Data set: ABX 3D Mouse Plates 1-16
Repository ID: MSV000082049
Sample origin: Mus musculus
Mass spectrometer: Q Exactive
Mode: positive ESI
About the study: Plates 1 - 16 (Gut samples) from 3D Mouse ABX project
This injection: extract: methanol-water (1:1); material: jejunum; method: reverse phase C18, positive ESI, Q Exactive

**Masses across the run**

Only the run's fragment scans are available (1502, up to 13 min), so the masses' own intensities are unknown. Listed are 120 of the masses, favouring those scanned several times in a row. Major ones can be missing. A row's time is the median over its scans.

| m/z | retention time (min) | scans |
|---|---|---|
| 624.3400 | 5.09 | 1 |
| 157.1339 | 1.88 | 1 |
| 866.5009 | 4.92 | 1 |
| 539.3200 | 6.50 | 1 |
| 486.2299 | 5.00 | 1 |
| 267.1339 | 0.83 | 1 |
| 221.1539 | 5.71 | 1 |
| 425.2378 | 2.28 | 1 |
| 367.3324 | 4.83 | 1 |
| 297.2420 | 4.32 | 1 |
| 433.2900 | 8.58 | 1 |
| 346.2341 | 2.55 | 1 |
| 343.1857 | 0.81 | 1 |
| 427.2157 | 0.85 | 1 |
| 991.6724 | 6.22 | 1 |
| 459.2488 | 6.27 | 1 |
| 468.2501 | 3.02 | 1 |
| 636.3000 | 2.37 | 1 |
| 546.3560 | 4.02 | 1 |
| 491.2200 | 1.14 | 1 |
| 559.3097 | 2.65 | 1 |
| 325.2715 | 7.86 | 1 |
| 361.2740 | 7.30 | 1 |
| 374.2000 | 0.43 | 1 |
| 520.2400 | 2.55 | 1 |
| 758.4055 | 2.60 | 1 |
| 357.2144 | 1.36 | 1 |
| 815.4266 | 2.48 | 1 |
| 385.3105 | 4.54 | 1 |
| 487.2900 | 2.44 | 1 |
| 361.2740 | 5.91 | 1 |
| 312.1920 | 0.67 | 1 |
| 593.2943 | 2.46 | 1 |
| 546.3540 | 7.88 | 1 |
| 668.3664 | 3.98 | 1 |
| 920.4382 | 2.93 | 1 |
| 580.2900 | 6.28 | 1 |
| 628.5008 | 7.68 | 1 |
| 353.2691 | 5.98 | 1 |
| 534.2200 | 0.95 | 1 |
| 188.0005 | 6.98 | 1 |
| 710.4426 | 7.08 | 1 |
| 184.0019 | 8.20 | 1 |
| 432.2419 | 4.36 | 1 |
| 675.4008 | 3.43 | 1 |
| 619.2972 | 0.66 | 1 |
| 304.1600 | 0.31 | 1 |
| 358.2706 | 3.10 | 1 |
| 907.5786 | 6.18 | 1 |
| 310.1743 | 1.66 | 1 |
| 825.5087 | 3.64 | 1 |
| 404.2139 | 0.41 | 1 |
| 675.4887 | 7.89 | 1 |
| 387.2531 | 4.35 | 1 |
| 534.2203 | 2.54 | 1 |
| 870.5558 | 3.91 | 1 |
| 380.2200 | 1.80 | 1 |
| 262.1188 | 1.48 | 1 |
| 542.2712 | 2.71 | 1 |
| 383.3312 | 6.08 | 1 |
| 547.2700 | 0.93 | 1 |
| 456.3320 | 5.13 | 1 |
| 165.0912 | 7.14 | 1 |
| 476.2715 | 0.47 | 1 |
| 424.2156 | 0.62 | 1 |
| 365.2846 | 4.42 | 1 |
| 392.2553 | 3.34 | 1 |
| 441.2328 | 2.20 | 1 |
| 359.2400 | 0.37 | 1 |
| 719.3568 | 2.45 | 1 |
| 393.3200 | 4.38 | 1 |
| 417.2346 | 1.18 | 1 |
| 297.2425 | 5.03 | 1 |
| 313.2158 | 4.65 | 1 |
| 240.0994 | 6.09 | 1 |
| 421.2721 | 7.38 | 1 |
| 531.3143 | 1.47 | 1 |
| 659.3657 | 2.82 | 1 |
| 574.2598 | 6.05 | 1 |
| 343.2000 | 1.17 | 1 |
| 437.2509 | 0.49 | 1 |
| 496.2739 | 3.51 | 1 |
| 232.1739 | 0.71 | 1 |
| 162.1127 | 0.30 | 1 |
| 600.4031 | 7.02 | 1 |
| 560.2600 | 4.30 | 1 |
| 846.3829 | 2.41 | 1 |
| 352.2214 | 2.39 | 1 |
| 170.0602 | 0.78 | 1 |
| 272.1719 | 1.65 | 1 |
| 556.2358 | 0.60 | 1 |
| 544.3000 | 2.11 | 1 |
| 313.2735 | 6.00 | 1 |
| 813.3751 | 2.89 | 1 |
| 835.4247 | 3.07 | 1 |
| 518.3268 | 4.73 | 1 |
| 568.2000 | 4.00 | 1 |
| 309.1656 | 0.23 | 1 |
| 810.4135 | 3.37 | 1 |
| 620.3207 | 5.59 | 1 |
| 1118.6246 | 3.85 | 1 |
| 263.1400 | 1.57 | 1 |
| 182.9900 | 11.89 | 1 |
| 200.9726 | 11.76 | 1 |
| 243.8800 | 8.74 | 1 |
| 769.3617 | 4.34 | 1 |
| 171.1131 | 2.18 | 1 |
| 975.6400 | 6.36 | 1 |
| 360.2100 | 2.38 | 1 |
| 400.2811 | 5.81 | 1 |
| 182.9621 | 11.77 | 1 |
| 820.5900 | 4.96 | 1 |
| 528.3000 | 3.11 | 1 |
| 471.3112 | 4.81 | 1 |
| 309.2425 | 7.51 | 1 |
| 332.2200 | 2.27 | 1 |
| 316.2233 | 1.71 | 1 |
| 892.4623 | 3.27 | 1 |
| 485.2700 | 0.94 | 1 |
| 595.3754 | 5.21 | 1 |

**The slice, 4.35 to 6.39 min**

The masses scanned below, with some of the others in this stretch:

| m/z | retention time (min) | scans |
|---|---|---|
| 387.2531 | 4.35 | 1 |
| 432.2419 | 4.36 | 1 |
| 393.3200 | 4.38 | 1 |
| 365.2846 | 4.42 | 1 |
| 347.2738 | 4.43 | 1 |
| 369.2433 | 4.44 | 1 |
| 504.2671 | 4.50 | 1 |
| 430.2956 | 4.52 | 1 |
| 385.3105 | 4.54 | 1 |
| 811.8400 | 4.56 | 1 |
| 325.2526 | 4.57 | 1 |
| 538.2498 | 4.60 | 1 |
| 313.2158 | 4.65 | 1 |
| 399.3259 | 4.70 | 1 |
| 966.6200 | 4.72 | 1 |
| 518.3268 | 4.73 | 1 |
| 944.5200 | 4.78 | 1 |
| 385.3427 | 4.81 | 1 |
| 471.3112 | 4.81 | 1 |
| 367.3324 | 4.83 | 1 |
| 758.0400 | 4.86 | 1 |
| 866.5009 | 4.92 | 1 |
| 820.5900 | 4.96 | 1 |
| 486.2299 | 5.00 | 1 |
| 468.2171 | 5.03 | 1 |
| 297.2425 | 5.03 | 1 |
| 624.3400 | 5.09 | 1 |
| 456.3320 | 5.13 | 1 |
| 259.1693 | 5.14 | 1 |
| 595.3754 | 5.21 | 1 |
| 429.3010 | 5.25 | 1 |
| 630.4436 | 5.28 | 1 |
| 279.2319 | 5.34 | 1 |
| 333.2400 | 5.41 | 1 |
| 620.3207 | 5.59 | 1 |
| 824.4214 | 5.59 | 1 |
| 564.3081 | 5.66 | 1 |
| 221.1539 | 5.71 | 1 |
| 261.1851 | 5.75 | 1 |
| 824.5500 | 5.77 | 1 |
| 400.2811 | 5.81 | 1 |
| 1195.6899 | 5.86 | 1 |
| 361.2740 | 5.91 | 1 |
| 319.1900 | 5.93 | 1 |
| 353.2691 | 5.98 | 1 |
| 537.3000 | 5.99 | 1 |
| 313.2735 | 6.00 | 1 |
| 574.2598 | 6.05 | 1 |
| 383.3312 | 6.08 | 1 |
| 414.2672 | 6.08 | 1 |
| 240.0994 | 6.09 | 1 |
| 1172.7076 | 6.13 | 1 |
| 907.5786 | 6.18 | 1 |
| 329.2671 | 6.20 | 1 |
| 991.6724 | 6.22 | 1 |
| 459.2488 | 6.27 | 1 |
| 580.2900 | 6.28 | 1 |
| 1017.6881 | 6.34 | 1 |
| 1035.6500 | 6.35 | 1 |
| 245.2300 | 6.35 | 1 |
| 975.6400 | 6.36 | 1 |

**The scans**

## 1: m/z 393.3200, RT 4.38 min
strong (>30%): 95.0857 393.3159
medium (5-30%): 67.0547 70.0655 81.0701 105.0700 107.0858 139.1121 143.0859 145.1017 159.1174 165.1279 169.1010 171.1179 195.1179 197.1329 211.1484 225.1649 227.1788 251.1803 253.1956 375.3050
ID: By mass alone: 169.1010 C13H13+, 165.1279 C11H17O+, 159.1174 C12H15+, 145.1017 C11H13+, 143.0859 C11H11+, 139.1121 C9H15O+, 107.0858 C8H11+, 105.0700 C8H9+, 95.0857 C7H11+, 81.0701 C6H9+, 70.0655 C4H8N+, 67.0547 C5H7+. Possible markers: 70.0655 (proline immonium). Formula: undetermined. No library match.

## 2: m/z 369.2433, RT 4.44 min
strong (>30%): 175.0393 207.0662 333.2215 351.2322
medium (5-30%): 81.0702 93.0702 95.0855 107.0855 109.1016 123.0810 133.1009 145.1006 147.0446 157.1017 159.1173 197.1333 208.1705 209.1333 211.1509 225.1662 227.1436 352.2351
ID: Composition C24H33O3+; not identified further. A better scan would help confirm this.
Peaks:
351.2322: C24H31O2+ (loss of H2O)
333.2215: C24H29O+ (loss of 2 H2O)
227.1436: C16H19O+
209.1333: C16H17+
197.1333: C15H17+
175.0393: C10H7O3+
159.1173: C12H15+
157.1017: C12H13+
147.0446: C9H7O2+
145.1006: C11H13+
133.1009: C10H13+
123.0810: C8H11O+
109.1016: C8H13+
107.0855: C8H11+
95.0855: C7H11+
93.0702: C7H9+
81.0702: C6H9+

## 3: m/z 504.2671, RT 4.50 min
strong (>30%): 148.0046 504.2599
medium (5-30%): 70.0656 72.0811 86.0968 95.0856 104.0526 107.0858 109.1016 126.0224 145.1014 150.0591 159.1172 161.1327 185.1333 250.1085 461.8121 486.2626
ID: By mass alone: 161.1327 C12H17+, 159.1172 C12H15+, 145.1014 C11H13+, 109.1016 C8H13+, 107.0858 C8H11+, 95.0856 C7H11+, 86.0968 C5H12N+, 72.0811 C4H10N+, 70.0656 C4H8N+. Possible markers: 86.0968 (leucine or isoleucine immonium), 70.0656 (proline immonium). Formula: undetermined. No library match.

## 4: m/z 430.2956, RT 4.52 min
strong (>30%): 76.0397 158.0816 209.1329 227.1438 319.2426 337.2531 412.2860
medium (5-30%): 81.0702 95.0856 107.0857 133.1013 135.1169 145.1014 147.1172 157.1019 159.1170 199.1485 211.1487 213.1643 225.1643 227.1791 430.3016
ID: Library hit: glycocholic acid; C26H43NO6; [M+H-2H2O]+; CC(CCC(=O)NCC(=O)O)C1CCC2C3C(O)CC4CC(O)CCC4(C)C3CC(O)C12C.
Peaks:
412.2860: C26H38NO3+ (loss of H2O)
337.2531: C24H33O+ (loss of C2H7NO3)
319.2426: C24H31+
227.1791: C17H23+
227.1438: C16H19O+
225.1643: C17H21+
213.1643: C16H21+
211.1487: C16H19+
209.1329: C16H17+
199.1485: C15H19+
159.1170: C12H15+
158.0816: C7H12NO3+ (*C(C)CCC(=O)NCC(=O)O)
157.1019: C12H13+
147.1172: C11H15+
145.1014: C11H13+
135.1169: C10H15+
133.1013: C10H13+
107.0857: C8H11+
95.0856: C7H11+
81.0702: C6H9+
76.0397: C2H6NO2+

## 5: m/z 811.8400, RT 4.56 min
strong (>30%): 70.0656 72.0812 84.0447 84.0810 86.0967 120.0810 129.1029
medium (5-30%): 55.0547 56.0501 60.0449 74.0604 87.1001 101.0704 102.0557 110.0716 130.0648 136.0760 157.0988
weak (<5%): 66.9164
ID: By mass alone: 136.0760 C8H10NO+, 130.0648 C9H8N+, 120.0810 C8H10N+, 110.0716 C5H8N3+, 102.0557 C4H8NO2+, 86.0967 C5H12N+, 84.0810 C5H10N+, 84.0447 C4H6NO+, 74.0604 C3H8NO+, 72.0812 C4H10N+, 70.0656 C4H8N+, 60.0449 C2H6NO+, 56.0501 C3H6N+, 55.0547 C4H7+. Possible markers: 136.0760 (tyrosine immonium), 120.0810 (phenylalanine immonium), 110.0716 (histidine immonium). Formula: undetermined. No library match.

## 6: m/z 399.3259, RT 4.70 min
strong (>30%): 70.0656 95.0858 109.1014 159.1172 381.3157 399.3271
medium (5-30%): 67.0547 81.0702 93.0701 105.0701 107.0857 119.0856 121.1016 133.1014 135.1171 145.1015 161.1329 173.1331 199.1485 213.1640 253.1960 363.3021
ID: Mass differences fit H2O to 381.3157. By mass alone: 173.1331 C13H17+, 161.1329 C12H17+, 159.1172 C12H15+, 145.1015 C11H13+, 135.1171 C10H15+, 133.1014 C10H13+, 121.1016 C9H13+, 119.0856 C9H11+, 109.1014 C8H13+, 107.0857 C8H11+, 105.0701 C8H9+, 95.0858 C7H11+, 93.0701 C7H9+, 81.0702 C6H9+, 70.0656 C4H8N+, 67.0547 C5H7+. Possible markers: 70.0656 (proline immonium). Formula: undetermined. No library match.

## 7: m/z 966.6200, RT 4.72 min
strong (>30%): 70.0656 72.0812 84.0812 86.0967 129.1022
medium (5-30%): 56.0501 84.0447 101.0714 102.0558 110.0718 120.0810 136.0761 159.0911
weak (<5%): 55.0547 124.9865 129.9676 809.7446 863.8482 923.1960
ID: By mass alone: 136.0761 C8H10NO+, 120.0810 C8H10N+, 110.0718 C5H8N3+, 102.0558 C4H8NO2+, 101.0714 C4H9N2O+, 86.0967 C5H12N+, 84.0812 C5H10N+, 84.0447 C4H6NO+, 72.0812 C4H10N+, 70.0656 C4H8N+, 56.0501 C3H6N+. Possible markers: 136.0761 (tyrosine immonium), 120.0810 (phenylalanine immonium), 110.0718 (histidine immonium). Formula: undetermined. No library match.

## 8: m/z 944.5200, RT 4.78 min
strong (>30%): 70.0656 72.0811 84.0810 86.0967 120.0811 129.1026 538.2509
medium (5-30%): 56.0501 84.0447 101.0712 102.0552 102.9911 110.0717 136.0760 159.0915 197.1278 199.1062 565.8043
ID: By mass alone: 159.0915 C10H11N2+, 136.0760 C8H10NO+, 120.0811 C8H10N+, 110.0717 C5H8N3+, 102.0552 C4H8NO2+, 101.0712 C4H9N2O+, 86.0967 C5H12N+, 84.0810 C5H10N+, 84.0447 C4H6NO+, 72.0811 C4H10N+, 70.0656 C4H8N+, 56.0501 C3H6N+. Possible markers: 159.0915 (tryptophan immonium), 136.0760 (tyrosine immonium), 120.0811 (phenylalanine immonium). Formula: undetermined. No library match.

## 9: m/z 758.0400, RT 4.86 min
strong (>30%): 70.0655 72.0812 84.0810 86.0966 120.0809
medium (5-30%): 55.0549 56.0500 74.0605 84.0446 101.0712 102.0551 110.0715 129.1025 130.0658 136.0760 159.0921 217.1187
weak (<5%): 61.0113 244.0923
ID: By mass alone: 159.0921 C10H11N2+, 136.0760 C8H10NO+, 130.0658 C9H8N+, 120.0809 C8H10N+, 110.0715 C5H8N3+, 102.0551 C4H8NO2+, 101.0712 C4H9N2O+, 86.0966 C5H12N+, 84.0810 C5H10N+, 84.0446 C4H6NO+, 74.0605 C3H8NO+, 72.0812 C4H10N+, 70.0655 C4H8N+, 56.0500 C3H6N+, 55.0549 C4H7+. Possible markers: 159.0921 (tryptophan immonium), 136.0760 (tyrosine immonium), 120.0809 (phenylalanine immonium). Formula: undetermined. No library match.

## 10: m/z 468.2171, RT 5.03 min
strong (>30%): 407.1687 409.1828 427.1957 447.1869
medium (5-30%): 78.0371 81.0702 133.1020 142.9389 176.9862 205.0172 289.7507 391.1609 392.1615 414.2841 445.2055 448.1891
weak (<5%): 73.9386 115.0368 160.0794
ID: By mass alone: 133.1020 C10H13+, 81.0702 C6H9+. Formula: undetermined. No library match.

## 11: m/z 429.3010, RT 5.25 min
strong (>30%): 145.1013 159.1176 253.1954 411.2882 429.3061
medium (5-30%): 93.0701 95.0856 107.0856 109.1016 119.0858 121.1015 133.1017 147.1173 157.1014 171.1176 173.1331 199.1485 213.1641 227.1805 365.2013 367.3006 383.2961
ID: Composition C27H41O4+; not identified further.
Peaks:
383.2961: C26H39O2+ (loss of CH2O2)
367.3006: C26H39O+ (loss of CH2O3)
253.1954: C19H25+
227.1805: C17H23+
213.1641: C16H21+
199.1485: C15H19+
173.1331: C13H17+
171.1176: C13H15+
159.1176: C12H15+
157.1014: C12H13+
147.1173: C11H15+
145.1013: C11H13+
133.1017: C10H13+
121.1015: C9H13+
119.0858: C9H11+
109.1016: C8H13+
107.0856: C8H11+
95.0856: C7H11+
93.0701: C7H9+

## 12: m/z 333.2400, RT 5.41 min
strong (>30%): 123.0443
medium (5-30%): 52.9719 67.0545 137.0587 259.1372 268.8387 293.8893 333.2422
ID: Best ion formula, uncertain: C19H34NaO3+. This ion alone may not settle the call.
Peaks:
333.2422: C19H34NaO3+ precursor
123.0443: C7H7O2+
67.0545: C5H7+

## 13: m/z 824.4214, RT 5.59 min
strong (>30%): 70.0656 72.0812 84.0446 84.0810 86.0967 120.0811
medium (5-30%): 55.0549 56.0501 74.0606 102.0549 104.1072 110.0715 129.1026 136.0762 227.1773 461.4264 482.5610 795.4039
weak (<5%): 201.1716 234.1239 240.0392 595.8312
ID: By mass alone: 136.0762 C8H10NO+, 120.0811 C8H10N+, 110.0715 C5H8N3+, 104.1072 C5H14NO+, 102.0549 C4H8NO2+, 86.0967 C5H12N+, 84.0810 C5H10N+, 84.0446 C4H6NO+, 74.0606 C3H8NO+, 72.0812 C4H10N+, 70.0656 C4H8N+, 56.0501 C3H6N+, 55.0549 C4H7+. Possible markers: 136.0762 (tyrosine immonium), 120.0811 (phenylalanine immonium), 110.0715 (histidine immonium). Formula: undetermined. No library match.

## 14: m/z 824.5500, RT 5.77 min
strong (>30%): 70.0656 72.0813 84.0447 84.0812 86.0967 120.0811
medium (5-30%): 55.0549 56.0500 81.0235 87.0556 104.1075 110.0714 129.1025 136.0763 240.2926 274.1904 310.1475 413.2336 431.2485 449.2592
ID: By mass alone: 136.0763 C8H10NO+, 120.0811 C8H10N+, 110.0714 C5H8N3+, 104.1075 C5H14NO+, 87.0556 C3H7N2O+, 86.0967 C5H12N+, 84.0812 C5H10N+, 84.0447 C4H6NO+, 72.0813 C4H10N+, 70.0656 C4H8N+, 56.0500 C3H6N+, 55.0549 C4H7+. Possible markers: 136.0763 (tyrosine immonium), 120.0811 (phenylalanine immonium), 110.0714 (histidine immonium). Formula: undetermined. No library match.

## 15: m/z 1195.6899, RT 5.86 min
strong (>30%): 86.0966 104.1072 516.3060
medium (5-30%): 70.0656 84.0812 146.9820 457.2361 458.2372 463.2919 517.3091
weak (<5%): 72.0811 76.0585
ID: By mass alone: 104.1072 C5H14NO+, 86.0966 C5H12N+, 84.0812 C5H10N+, 70.0656 C4H8N+. Possible markers: 104.1072 (choline), 86.0966 (leucine or isoleucine immonium), 70.0656 (proline immonium). Formula: undetermined. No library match.

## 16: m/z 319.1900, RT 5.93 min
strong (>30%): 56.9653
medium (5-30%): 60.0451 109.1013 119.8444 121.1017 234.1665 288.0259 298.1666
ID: By mass alone: 121.1017 C9H13+, 109.1013 C8H13+, 60.0451 C2H6NO+. Formula: undetermined. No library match.

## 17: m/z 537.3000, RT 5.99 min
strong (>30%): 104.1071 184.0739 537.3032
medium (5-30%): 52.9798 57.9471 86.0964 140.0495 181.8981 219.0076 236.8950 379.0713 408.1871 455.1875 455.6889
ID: By mass alone: 104.1071 C5H14NO+, 86.0964 C5H12N+. Possible markers: 104.1071 (choline). Formula candidates: C28H45N2O6S+ 0.16. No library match.

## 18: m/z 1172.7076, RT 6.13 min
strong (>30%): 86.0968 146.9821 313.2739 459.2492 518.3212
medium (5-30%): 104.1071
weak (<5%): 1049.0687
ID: By mass alone: 104.1071 C5H14NO+, 86.0968 C5H12N+. Possible markers: 104.1071 (choline), 86.0968 (leucine or isoleucine immonium). Formula: undetermined. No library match.

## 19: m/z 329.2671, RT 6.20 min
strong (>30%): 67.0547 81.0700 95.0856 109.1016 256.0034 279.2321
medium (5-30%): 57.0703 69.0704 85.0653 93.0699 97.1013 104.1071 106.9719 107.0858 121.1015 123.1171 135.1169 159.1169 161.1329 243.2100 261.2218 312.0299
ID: Composition C19H37O4+; not identified further.
Peaks:
279.2321: C18H31O2+
261.2218: C18H29O+
161.1329: C12H17+
159.1169: C12H15+
135.1169: C10H15+
123.1171: C9H15+
121.1015: C9H13+
109.1016: C8H13+
107.0858: C8H11+
97.1013: C7H13+
95.0856: C7H11+
93.0699: C7H9+
85.0653: C5H9O+
81.0700: C6H9+
69.0704: C5H9+
67.0547: C5H7+
57.0703: C4H9+

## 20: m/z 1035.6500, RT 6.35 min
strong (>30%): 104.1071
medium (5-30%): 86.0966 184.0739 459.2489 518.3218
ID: By mass alone: 104.1071 C5H14NO+, 86.0966 C5H12N+. Possible markers: 104.1071 (choline). Formula: undetermined. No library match.

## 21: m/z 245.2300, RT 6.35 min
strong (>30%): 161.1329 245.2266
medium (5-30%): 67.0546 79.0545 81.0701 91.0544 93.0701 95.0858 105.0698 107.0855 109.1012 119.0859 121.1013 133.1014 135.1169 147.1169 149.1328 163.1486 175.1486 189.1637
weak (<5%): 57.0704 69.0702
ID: By mass alone: 57.0704 C4H9+. Formula: undetermined. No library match.

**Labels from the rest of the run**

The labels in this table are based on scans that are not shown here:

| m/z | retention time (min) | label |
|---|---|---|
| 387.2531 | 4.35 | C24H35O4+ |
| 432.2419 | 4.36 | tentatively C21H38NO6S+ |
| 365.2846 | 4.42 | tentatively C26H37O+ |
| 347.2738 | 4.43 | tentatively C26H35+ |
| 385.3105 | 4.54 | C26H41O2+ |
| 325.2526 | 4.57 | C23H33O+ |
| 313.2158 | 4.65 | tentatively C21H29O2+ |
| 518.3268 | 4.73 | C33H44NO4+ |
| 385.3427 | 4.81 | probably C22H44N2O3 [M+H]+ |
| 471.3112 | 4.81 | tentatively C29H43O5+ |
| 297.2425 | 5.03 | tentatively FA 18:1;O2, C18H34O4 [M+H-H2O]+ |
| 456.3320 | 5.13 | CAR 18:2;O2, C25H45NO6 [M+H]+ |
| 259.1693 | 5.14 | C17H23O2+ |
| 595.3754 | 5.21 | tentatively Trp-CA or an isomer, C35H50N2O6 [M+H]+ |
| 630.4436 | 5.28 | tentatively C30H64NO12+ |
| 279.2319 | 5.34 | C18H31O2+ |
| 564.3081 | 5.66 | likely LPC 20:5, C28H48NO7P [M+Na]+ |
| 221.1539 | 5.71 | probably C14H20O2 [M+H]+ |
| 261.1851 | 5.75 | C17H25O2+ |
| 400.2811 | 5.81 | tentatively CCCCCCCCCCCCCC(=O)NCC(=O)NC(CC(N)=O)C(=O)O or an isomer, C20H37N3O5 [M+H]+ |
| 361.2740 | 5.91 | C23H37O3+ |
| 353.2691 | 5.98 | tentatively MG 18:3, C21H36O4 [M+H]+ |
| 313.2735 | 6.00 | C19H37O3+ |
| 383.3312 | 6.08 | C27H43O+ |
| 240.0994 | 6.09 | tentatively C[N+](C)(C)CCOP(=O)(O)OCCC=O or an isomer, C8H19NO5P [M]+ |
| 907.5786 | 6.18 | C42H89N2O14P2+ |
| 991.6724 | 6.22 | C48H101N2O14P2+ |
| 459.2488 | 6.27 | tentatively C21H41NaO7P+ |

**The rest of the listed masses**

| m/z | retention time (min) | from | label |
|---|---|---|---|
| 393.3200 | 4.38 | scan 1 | unknown |
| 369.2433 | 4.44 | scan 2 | probably C24H33O3+ |
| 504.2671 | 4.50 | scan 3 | unknown |
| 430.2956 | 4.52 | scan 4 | putatively glycocholic acid, C26H43NO6 [M+H-2H2O]+ |
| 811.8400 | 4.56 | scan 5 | unknown |
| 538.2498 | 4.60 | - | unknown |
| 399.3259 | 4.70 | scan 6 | unknown |
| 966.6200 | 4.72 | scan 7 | unknown |
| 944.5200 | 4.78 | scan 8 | unknown |
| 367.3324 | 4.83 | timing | probably [M+H-H2O]+ of the molecule that gives 385.3427 (C22H44N2O3) |
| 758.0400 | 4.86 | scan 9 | unknown |
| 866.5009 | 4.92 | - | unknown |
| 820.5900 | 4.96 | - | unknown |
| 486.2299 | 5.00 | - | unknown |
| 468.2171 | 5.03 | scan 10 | unknown |
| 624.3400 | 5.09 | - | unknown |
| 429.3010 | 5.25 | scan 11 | C27H41O4+ |
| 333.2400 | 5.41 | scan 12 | tentatively C19H34NaO3+ |
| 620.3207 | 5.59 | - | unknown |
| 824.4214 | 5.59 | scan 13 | unknown |
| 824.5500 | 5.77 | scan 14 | unknown |
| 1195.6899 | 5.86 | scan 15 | unknown |
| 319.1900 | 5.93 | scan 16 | unknown |
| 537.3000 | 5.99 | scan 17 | unknown |
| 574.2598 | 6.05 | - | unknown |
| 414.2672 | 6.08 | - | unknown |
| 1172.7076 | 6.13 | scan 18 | unknown |
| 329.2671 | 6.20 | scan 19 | C19H37O4+ |
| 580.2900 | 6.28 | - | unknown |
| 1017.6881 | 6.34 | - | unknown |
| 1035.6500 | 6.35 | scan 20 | unknown |
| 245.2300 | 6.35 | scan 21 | unknown |
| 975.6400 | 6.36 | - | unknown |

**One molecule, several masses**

- At 4.81 min, 2 masses probably come from one molecule, C22H44N2O3: 385.3427 [M+H]+ and 367.3324 [M+H-H2O]+.